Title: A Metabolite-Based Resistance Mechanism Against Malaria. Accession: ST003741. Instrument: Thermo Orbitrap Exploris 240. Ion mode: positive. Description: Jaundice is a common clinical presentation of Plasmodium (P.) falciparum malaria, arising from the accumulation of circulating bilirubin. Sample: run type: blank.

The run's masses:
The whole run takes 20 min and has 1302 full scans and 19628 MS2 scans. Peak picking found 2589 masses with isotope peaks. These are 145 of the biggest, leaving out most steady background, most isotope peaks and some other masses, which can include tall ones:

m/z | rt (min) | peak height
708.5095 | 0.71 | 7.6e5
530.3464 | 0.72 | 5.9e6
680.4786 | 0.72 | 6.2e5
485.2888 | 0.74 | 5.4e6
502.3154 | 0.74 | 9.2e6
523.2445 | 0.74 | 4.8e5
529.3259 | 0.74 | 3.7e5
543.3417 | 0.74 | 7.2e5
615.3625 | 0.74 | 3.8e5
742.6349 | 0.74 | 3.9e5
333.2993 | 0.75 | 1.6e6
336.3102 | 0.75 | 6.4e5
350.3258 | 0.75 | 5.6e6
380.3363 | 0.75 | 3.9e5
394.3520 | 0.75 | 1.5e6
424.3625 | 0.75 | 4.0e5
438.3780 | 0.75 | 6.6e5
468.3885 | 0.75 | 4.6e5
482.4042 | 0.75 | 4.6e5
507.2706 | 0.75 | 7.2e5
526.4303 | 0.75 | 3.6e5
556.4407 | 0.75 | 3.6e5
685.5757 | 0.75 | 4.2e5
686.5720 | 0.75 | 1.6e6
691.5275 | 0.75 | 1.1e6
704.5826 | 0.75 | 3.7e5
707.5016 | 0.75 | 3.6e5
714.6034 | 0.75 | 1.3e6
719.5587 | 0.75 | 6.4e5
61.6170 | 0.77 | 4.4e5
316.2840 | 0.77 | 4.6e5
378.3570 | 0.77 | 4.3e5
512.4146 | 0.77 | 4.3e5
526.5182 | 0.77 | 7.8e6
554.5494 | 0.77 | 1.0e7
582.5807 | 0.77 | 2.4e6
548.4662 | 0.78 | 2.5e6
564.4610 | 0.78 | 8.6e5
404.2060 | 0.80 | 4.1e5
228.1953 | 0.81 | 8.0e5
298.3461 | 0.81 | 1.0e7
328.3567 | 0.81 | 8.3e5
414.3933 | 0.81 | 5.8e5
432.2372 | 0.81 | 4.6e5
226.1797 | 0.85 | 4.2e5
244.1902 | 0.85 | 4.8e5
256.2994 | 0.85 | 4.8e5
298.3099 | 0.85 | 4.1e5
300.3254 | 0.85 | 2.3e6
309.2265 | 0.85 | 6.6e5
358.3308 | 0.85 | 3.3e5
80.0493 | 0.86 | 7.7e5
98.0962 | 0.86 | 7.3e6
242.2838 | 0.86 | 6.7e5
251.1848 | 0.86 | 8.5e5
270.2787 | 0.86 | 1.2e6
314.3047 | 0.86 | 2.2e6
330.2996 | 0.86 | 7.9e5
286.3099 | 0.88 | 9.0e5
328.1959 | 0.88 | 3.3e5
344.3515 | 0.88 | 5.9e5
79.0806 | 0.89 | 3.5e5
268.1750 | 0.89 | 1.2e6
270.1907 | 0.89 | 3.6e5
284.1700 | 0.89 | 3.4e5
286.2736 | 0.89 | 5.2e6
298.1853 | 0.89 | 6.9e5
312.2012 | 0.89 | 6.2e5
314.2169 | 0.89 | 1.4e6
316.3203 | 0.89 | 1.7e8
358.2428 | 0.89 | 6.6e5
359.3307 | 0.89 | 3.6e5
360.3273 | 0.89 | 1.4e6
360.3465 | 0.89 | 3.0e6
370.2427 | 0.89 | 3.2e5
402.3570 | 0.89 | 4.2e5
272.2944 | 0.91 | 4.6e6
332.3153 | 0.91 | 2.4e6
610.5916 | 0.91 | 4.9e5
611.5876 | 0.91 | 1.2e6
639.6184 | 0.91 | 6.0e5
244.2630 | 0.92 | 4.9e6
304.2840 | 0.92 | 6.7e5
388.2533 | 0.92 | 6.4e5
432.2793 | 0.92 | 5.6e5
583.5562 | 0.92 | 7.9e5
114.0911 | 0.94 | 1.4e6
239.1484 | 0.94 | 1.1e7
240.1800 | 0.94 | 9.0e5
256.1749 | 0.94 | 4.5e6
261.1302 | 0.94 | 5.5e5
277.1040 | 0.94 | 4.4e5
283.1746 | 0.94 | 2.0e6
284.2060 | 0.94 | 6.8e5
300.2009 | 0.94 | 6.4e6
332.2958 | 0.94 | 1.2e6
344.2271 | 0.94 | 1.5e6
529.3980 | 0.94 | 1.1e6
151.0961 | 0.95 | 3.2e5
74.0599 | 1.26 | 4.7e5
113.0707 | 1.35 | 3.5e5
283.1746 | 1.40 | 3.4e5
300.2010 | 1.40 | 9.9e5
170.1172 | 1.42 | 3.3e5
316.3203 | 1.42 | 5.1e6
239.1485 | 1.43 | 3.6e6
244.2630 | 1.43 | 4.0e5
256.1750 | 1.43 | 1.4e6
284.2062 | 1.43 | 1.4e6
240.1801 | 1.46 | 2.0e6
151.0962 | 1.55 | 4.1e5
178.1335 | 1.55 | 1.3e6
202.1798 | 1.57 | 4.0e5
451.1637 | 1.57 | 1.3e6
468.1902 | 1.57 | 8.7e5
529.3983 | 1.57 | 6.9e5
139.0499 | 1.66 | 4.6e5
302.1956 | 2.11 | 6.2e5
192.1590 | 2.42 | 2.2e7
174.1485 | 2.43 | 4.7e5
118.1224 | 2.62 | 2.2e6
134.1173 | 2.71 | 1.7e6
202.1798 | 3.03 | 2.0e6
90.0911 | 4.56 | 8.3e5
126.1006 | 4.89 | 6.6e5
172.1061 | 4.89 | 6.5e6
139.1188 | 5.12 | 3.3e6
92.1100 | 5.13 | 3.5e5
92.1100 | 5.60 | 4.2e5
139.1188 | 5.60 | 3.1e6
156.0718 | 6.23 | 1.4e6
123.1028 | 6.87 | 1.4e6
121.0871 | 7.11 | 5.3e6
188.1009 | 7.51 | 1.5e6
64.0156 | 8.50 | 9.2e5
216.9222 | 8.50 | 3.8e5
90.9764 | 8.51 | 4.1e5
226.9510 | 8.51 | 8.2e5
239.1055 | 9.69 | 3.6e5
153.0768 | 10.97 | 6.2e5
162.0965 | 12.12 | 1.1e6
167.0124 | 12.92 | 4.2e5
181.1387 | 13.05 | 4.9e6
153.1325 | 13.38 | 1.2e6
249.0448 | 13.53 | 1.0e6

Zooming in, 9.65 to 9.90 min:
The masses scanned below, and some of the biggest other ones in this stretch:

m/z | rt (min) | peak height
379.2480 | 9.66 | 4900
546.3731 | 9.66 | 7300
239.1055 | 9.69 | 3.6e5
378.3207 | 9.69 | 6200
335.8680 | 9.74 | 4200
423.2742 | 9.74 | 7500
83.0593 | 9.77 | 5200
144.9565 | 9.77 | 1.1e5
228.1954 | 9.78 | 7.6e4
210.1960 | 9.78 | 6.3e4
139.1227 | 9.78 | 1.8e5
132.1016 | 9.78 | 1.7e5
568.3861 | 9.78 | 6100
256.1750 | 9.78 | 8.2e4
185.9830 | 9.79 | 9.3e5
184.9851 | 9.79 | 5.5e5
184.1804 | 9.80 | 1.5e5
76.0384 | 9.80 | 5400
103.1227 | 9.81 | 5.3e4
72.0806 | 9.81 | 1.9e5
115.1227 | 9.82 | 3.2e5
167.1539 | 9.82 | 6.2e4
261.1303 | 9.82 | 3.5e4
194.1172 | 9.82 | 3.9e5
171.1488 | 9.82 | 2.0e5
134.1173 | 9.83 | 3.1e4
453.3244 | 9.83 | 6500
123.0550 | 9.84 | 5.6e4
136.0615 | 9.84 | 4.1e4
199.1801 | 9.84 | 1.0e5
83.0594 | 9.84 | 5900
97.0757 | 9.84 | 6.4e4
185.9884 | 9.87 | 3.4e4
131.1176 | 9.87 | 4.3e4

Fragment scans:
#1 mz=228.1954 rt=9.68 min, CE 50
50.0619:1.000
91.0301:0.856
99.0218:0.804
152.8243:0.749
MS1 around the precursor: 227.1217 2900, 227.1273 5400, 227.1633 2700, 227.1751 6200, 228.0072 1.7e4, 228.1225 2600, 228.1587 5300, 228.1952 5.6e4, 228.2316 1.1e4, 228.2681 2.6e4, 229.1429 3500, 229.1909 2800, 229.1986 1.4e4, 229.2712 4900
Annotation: Ion formula probably C13H26NO2+. The spectrum may be mixed.

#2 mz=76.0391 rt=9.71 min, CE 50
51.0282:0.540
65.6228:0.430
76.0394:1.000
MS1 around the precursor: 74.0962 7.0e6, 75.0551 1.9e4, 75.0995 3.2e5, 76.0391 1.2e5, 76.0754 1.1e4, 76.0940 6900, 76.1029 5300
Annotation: Ion formula probably C2H6NO2+. This scan alone may not settle the call.

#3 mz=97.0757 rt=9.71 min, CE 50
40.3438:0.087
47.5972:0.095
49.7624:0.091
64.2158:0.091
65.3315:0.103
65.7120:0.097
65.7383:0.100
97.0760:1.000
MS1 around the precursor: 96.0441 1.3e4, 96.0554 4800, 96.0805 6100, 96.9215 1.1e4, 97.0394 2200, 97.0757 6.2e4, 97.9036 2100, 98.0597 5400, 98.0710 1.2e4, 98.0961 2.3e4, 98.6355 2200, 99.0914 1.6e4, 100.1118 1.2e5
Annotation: Ion formula probably C5H9N2+. This scan alone may not settle the call.

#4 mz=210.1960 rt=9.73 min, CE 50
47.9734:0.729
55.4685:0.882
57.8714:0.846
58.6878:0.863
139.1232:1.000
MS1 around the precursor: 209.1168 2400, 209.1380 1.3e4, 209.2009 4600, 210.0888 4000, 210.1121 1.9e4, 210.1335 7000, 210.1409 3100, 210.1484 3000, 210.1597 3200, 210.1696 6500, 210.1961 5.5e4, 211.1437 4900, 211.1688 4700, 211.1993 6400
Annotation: Ion formula probably C12H24N3+. This scan alone may not settle the call. Much of the strong signal is not assigned to this ion.

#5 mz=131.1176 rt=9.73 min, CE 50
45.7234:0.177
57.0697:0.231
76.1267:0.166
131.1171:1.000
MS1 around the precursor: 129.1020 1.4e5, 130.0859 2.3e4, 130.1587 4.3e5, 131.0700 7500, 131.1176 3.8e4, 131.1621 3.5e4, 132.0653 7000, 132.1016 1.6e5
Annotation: Ion formula C6H15N2O+; adduct and structure open. This scan alone may not settle the call. The spectrum may be mixed.

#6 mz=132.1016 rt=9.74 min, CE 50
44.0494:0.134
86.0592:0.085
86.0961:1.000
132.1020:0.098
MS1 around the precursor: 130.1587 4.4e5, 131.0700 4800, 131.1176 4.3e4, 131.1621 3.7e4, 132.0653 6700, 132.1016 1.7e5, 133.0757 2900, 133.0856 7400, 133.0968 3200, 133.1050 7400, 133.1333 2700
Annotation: [M+H]+ of C6H13NO2; probably Leucine, CC(C)CC(N)C(=O)O or a near isomer. (p = 0.82).
Fragment ions:
m/z 44.0494 C2H6N+ (C4H8O2 lost)
m/z 86.0592 C4H8NO+ (C2H6O lost)
m/z 86.0961 C5H12N+ (CH2O2 lost)
m/z 132.1020 C6H14NO2+ (precursor)

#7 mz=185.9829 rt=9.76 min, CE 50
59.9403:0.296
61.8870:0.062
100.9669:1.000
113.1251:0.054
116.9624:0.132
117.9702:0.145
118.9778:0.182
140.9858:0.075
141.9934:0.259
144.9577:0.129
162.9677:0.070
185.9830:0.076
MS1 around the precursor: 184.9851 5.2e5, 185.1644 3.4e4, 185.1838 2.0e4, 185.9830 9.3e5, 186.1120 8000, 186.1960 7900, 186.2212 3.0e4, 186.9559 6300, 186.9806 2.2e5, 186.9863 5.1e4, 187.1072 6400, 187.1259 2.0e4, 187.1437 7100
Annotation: Reads as inorganic or metal-containing ion. (p = 0.80)

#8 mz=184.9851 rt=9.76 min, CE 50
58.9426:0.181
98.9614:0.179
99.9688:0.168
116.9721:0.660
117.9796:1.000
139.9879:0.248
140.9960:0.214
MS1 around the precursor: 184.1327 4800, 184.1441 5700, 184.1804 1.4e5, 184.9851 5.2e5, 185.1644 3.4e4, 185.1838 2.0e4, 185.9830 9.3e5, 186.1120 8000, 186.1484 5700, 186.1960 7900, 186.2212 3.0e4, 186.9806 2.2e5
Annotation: Reads as inorganic or metal-containing ion. (p = 0.80)

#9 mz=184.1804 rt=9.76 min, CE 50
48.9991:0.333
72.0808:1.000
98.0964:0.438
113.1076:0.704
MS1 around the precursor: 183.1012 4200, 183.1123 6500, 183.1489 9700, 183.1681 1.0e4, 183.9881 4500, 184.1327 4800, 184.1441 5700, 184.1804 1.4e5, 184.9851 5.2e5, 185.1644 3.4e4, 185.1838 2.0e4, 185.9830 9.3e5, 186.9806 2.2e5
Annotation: Ion formula probably C10H22N3+. (p = 0.89).
Fragment ions:
m/z 72.0808 C4H10N+
m/z 98.0964 C6H12N+ (C4H10N2 lost)
m/z 113.1076 C6H13N2+ (C4H9N lost)

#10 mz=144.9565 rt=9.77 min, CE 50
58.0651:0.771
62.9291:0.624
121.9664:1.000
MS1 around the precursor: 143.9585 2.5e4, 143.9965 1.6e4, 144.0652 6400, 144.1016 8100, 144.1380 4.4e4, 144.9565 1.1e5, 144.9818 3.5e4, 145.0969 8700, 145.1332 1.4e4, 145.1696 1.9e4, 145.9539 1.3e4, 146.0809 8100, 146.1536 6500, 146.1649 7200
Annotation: Reads as inorganic or metal-containing ion. (p = 0.80)

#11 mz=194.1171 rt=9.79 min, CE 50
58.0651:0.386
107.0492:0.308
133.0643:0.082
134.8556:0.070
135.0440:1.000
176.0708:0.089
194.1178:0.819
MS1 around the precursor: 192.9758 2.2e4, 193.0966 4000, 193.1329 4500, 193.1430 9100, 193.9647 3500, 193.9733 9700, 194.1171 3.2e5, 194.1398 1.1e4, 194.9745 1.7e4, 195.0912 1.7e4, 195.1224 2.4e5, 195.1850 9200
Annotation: Neutral losses: C3H9N to 135.0440.

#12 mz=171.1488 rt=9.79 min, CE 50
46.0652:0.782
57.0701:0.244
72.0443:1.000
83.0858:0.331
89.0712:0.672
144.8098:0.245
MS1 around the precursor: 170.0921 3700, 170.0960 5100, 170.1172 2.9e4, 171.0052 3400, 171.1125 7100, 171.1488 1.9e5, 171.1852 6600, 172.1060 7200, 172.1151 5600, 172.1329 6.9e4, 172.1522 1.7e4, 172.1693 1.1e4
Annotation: [M+H]+ of C9H18N2O, probably 3-Cyclohexyl-1,1-dimethylurea, CN(C)C(=O)NC1CCCCC1. (p = 0.90). Class: Organic carbonic acids and derivatives.
Fragment ions:
m/z 46.0652 C2H8N+
m/z 57.0701 C4H9+
m/z 72.0443 C3H6NO+ (C6H13N lost)
m/z 83.0858 C6H11+ (C3H8N2O lost)
m/z 89.0712 C3H9N2O+ (C6H10 lost)
Candidates for C9H18N2O [M+H]+, with the chance of each:
90% 3-Cyclohexyl-1,1-dimethylurea, CN(C)C(=O)NC1CCCCC1
10% not listed

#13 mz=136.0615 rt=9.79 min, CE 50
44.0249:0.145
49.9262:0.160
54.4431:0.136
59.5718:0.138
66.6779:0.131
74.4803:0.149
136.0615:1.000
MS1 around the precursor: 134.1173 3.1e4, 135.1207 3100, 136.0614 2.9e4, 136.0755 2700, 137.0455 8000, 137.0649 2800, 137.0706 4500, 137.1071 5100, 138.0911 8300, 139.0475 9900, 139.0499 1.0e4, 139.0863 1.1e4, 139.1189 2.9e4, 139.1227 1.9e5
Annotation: Ion formula C5H6N5+; adduct and structure open. This scan alone may not settle the call.

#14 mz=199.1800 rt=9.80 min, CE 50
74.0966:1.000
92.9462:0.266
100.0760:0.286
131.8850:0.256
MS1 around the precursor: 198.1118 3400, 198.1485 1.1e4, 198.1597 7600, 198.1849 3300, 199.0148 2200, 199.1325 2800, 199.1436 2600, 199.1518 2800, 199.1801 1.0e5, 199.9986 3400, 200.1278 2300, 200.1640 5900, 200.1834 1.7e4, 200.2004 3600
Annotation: Ion formula probably C11H23N2O+. (p = 0.64). Class: Organic carbonic acids and derivatives.
Fragment ions:
m/z 74.0966 C4H12N+
m/z 100.0760 C5H10NO+ (C6H13N lost)
Candidates for C11H22N2O [M+H]+, with the chance of each:
26% 3-cyclohexyl-1,1-diethylurea, CCN(CC)C(=O)NC1CCCCC1
74% not listed

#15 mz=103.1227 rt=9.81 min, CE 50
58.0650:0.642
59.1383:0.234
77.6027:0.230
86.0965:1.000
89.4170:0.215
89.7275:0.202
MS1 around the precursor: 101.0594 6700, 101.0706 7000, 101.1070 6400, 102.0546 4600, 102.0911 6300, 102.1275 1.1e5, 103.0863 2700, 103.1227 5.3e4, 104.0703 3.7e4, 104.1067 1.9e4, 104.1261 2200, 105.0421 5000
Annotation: Ion C5H15N2+, likely [M+H]+ of C5H14N2; structure open. (p = 0.99). Class: Organonitrogen compounds.
Fragment ions:
m/z 58.0650 C3H8N+ (C2H7N lost)
m/z 86.0965 C5H12N+ (NH3 lost)
Candidates for C5H14N2 [M+H]+, with the chance of each:
33% Dimethylaminopropylamine, CN(C)CCCN
4% N'-ethylpropane-1,3-diamine, CCNCCCN
63% not listed

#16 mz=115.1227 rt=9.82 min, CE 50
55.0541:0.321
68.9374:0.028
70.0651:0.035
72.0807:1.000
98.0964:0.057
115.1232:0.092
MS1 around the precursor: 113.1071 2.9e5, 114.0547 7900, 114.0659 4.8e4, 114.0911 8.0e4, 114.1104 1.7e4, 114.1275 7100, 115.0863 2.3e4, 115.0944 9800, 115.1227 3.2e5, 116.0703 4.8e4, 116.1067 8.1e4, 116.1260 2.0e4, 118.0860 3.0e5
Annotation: Ion C6H15N2+, likely [M+H]+ of C6H14N2; structure open. (p = 0.74).
Fragment ions:
m/z 55.0541 C4H7+ (C2H8N2 lost)
m/z 72.0807 C4H10N+ (C2H5N lost)
m/z 98.0964 C6H12N+ (NH3 lost)
m/z 115.1232 C6H15N2+ (precursor)
Candidates for C6H14N2 [M+H]+, with the chance of each:
5% 2,4,5-trimethylimidazolidine, CC1NC(C)C(C)N1
4% 2-methyl-1,3-diazepane, CC1NCCCCN1
4% N'-ethenylbutane-1,4-diamine, C=CNCCCCN
3% 2-(aziridin-1-yl)-2-methylpropan-1-amine, CC(C)(CN)N1CC1
84% not listed

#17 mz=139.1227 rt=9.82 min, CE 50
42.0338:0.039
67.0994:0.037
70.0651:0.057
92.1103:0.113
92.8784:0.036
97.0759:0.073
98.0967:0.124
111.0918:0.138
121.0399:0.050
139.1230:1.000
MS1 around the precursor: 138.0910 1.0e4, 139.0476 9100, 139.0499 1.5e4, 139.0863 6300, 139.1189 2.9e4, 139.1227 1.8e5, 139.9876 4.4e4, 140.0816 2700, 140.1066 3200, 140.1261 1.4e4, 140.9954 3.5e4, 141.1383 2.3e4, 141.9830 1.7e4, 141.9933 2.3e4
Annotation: Ion formula C8H15N2+; adduct and structure open. (p = 1.00).
Fragment ions:
m/z 42.0338 C2H4N+ (C6H11N lost)
m/z 70.0651 C4H8N+ (C4H7N lost)
m/z 97.0759 C5H9N2+ (C3H6 lost)
m/z 98.0967 C6H12N+ (C2H3N lost)
m/z 111.0918 C6H11N2+ (C2H4 lost)
m/z 139.1230 C8H15N2+ (precursor)

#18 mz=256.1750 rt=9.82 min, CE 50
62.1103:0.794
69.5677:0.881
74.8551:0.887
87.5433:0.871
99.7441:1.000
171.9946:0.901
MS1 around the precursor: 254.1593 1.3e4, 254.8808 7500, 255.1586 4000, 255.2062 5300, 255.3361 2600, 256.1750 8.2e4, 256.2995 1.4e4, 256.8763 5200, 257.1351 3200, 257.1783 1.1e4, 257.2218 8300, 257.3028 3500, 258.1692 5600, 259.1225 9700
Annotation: Ion formula C10H26NO6+; adduct and structure open. Another ion of the same compound would help confirm this. Much of the strong signal is not assigned to this ion.

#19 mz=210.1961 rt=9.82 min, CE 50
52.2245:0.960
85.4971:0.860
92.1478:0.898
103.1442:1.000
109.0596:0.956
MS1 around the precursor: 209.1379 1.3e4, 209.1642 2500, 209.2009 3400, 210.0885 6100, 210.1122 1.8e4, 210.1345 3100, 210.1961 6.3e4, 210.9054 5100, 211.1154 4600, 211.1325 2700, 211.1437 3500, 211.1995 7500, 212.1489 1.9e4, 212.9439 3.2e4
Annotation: Ion formula probably C12H24N3+. This scan alone may not settle the call. Much of the strong signal is not assigned to this ion.

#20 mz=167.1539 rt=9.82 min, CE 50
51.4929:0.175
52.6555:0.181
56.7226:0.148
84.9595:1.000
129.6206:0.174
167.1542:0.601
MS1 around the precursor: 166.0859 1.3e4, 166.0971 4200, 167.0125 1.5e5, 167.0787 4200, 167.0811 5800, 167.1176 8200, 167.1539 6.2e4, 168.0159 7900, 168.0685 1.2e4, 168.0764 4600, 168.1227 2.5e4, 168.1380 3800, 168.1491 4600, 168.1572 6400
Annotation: Ion formula probably C10H19N2+. This scan alone may not settle the call. Much of the strong signal is not assigned to this ion. The spectrum may be mixed.

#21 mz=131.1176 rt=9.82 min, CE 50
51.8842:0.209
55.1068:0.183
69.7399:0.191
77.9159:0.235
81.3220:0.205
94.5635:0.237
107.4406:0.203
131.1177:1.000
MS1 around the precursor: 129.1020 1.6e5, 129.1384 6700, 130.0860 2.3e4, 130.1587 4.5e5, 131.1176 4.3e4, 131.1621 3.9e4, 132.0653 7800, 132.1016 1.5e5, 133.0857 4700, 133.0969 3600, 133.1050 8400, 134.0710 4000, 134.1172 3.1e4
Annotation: Ion formula C6H15N2O+; adduct and structure open. This scan alone may not settle the call.

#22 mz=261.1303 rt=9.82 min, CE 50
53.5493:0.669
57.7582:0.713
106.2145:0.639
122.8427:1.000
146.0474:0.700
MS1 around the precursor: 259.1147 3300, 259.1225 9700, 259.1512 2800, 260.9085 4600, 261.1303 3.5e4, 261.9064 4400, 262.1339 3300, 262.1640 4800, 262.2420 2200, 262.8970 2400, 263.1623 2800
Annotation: Ion formula C10H22NaO6+; adduct and structure open. Another ion of the same compound would help confirm this. Much of the strong signal is not assigned to this ion.

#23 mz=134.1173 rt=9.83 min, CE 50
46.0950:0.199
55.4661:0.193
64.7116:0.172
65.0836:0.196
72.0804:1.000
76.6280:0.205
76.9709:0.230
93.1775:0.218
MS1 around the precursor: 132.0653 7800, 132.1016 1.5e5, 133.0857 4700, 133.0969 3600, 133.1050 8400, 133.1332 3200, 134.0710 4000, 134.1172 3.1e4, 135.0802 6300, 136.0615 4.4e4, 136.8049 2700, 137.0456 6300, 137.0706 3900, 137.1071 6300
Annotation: Ion C6H16NO2+, likely [M+H]+ of C6H15NO2; structure open. Much of the strong signal is not assigned to this ion.

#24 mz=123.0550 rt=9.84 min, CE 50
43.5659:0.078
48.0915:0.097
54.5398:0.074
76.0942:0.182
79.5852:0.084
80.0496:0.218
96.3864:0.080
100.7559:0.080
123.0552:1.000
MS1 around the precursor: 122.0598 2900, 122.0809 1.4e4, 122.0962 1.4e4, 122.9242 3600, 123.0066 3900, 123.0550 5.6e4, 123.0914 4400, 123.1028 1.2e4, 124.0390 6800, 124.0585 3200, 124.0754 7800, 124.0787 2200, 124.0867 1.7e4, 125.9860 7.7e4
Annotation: Ion formula C6H7N2O+; adduct and structure open. This scan alone may not settle the call.

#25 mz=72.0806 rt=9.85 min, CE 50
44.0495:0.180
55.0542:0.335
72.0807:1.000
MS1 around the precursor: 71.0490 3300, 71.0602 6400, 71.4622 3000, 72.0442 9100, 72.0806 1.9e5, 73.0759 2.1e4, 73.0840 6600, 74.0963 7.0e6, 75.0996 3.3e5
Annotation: Ion C4H10N+, likely [M+H]+ of C4H9N; structure open. (p = 0.88).
Fragment ions:
m/z 44.0495 C2H6N+ (C2H4 lost)
m/z 55.0542 C4H7+ (NH3 lost)
m/z 72.0807 C4H10N+ (precursor)
Candidates for C4H9N [M+H]+, with the chance of each:
18% Pyrrolidine, C1CCNC1
3% butan-1-imine, CCCC=N
79% not listed

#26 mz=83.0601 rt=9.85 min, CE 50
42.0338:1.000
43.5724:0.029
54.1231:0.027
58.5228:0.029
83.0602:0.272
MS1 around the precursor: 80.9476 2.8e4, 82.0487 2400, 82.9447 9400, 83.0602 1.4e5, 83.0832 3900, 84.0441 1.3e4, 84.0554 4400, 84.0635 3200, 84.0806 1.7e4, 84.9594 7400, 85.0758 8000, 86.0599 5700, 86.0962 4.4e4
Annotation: Ion formula C4H7N2+; adduct and structure open. This scan alone may not settle the call. (p = 0.97).
Fragment ions:
m/z 42.0338 C2H4N+ (C2H3N lost)
m/z 83.0602 C4H7N2+ (precursor)

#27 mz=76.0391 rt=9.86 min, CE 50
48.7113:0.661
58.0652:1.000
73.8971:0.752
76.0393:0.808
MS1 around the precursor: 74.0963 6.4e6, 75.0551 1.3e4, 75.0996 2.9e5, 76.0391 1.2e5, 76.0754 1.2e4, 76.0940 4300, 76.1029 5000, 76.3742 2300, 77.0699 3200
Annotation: Ion formula probably C2H6NO2+. This scan alone may not settle the call. Much of the strong signal is not assigned to this ion.

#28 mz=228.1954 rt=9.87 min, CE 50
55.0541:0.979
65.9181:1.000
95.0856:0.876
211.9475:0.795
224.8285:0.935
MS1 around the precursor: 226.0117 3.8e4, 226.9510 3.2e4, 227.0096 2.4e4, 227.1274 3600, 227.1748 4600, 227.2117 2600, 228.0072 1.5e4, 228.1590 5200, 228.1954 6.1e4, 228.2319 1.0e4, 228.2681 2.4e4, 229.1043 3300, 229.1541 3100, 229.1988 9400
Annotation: Ion formula probably C13H26NO2+.

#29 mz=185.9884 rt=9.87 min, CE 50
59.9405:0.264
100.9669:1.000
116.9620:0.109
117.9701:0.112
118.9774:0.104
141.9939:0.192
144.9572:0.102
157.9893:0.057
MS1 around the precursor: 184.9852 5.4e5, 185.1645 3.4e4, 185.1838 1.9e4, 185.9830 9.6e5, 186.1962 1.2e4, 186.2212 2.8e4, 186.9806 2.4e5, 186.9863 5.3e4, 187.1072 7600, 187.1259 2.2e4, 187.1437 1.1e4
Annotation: Reads as inorganic or metal-containing ion. (p = 0.80) The spectrum may be mixed.

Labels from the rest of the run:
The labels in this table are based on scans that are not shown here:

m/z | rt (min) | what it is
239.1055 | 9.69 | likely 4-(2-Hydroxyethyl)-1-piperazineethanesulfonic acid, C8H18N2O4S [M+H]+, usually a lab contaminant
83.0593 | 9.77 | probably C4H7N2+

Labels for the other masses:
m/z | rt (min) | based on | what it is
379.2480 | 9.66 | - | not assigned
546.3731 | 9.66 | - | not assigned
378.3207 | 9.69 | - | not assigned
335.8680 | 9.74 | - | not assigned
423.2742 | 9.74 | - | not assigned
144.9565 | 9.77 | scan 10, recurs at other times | probably an inorganic or metal-containing ion (perhaps background, or a peak's tail)
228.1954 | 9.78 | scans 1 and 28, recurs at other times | tentatively C13H26NO2+ (the spectrum may be mixed) (perhaps background, or a peak's tail)
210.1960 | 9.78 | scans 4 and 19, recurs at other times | tentatively C12H24N3+ (the spectrum may be mixed) (perhaps background, or a peak's tail)
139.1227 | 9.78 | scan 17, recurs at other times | C8H15N2+ (perhaps background, or a peak's tail)
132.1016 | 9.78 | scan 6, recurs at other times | likely Leucine or an isomer, C6H13NO2 [M+H]+ (perhaps background, or a peak's tail)
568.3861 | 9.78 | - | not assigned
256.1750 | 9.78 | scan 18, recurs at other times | probably C10H26NO6+ (the spectrum may be mixed) (perhaps background, or a peak's tail)
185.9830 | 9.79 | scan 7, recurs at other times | probably an inorganic or metal-containing ion (perhaps background, or a peak's tail)
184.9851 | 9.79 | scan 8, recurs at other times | probably an inorganic or metal-containing ion (perhaps background, or a peak's tail)
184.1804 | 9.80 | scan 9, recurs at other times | tentatively C10H22N3+ (perhaps background, or a peak's tail)
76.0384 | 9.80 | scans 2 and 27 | tentatively C2H6NO2+
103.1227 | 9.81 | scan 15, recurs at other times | probably C5H14N2 [M+H]+ (perhaps background, or a peak's tail)
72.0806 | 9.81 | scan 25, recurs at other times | probably C4H9N [M+H]+ (perhaps background, or a peak's tail)
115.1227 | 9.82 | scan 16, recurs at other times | probably C6H14N2 [M+H]+ (perhaps background, or a peak's tail)
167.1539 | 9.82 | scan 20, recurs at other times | tentatively C10H19N2+ (the spectrum may be mixed) (perhaps background, or a peak's tail)
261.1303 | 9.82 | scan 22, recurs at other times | probably C10H22NaO6+ (the spectrum may be mixed) (perhaps background, or a peak's tail)
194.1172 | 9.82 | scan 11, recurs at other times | not assigned (perhaps background, or a peak's tail)
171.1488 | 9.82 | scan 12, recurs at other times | likely 3-Cyclohexyl-1,1-dimethylurea, C9H18N2O [M+H]+ (perhaps background, or a peak's tail)
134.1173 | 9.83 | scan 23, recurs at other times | probably C6H15NO2 [M+H]+ (the spectrum may be mixed) (perhaps background, or a peak's tail)
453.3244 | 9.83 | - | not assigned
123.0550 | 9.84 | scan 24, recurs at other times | probably C6H7N2O+ (perhaps background, or a peak's tail)
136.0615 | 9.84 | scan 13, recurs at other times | probably C5H6N5+ (perhaps background, or a peak's tail)
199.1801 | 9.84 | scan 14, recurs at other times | tentatively C11H23N2O+ (perhaps background, or a peak's tail)
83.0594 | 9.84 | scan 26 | probably C4H7N2+
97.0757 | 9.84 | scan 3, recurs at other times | tentatively C5H9N2+ (perhaps background, or a peak's tail)
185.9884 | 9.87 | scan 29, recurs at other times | probably an inorganic or metal-containing ion (perhaps background, or a peak's tail)
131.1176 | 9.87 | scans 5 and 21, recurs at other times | probably C6H15N2O+ (the spectrum may be mixed) (perhaps background, or a peak's tail)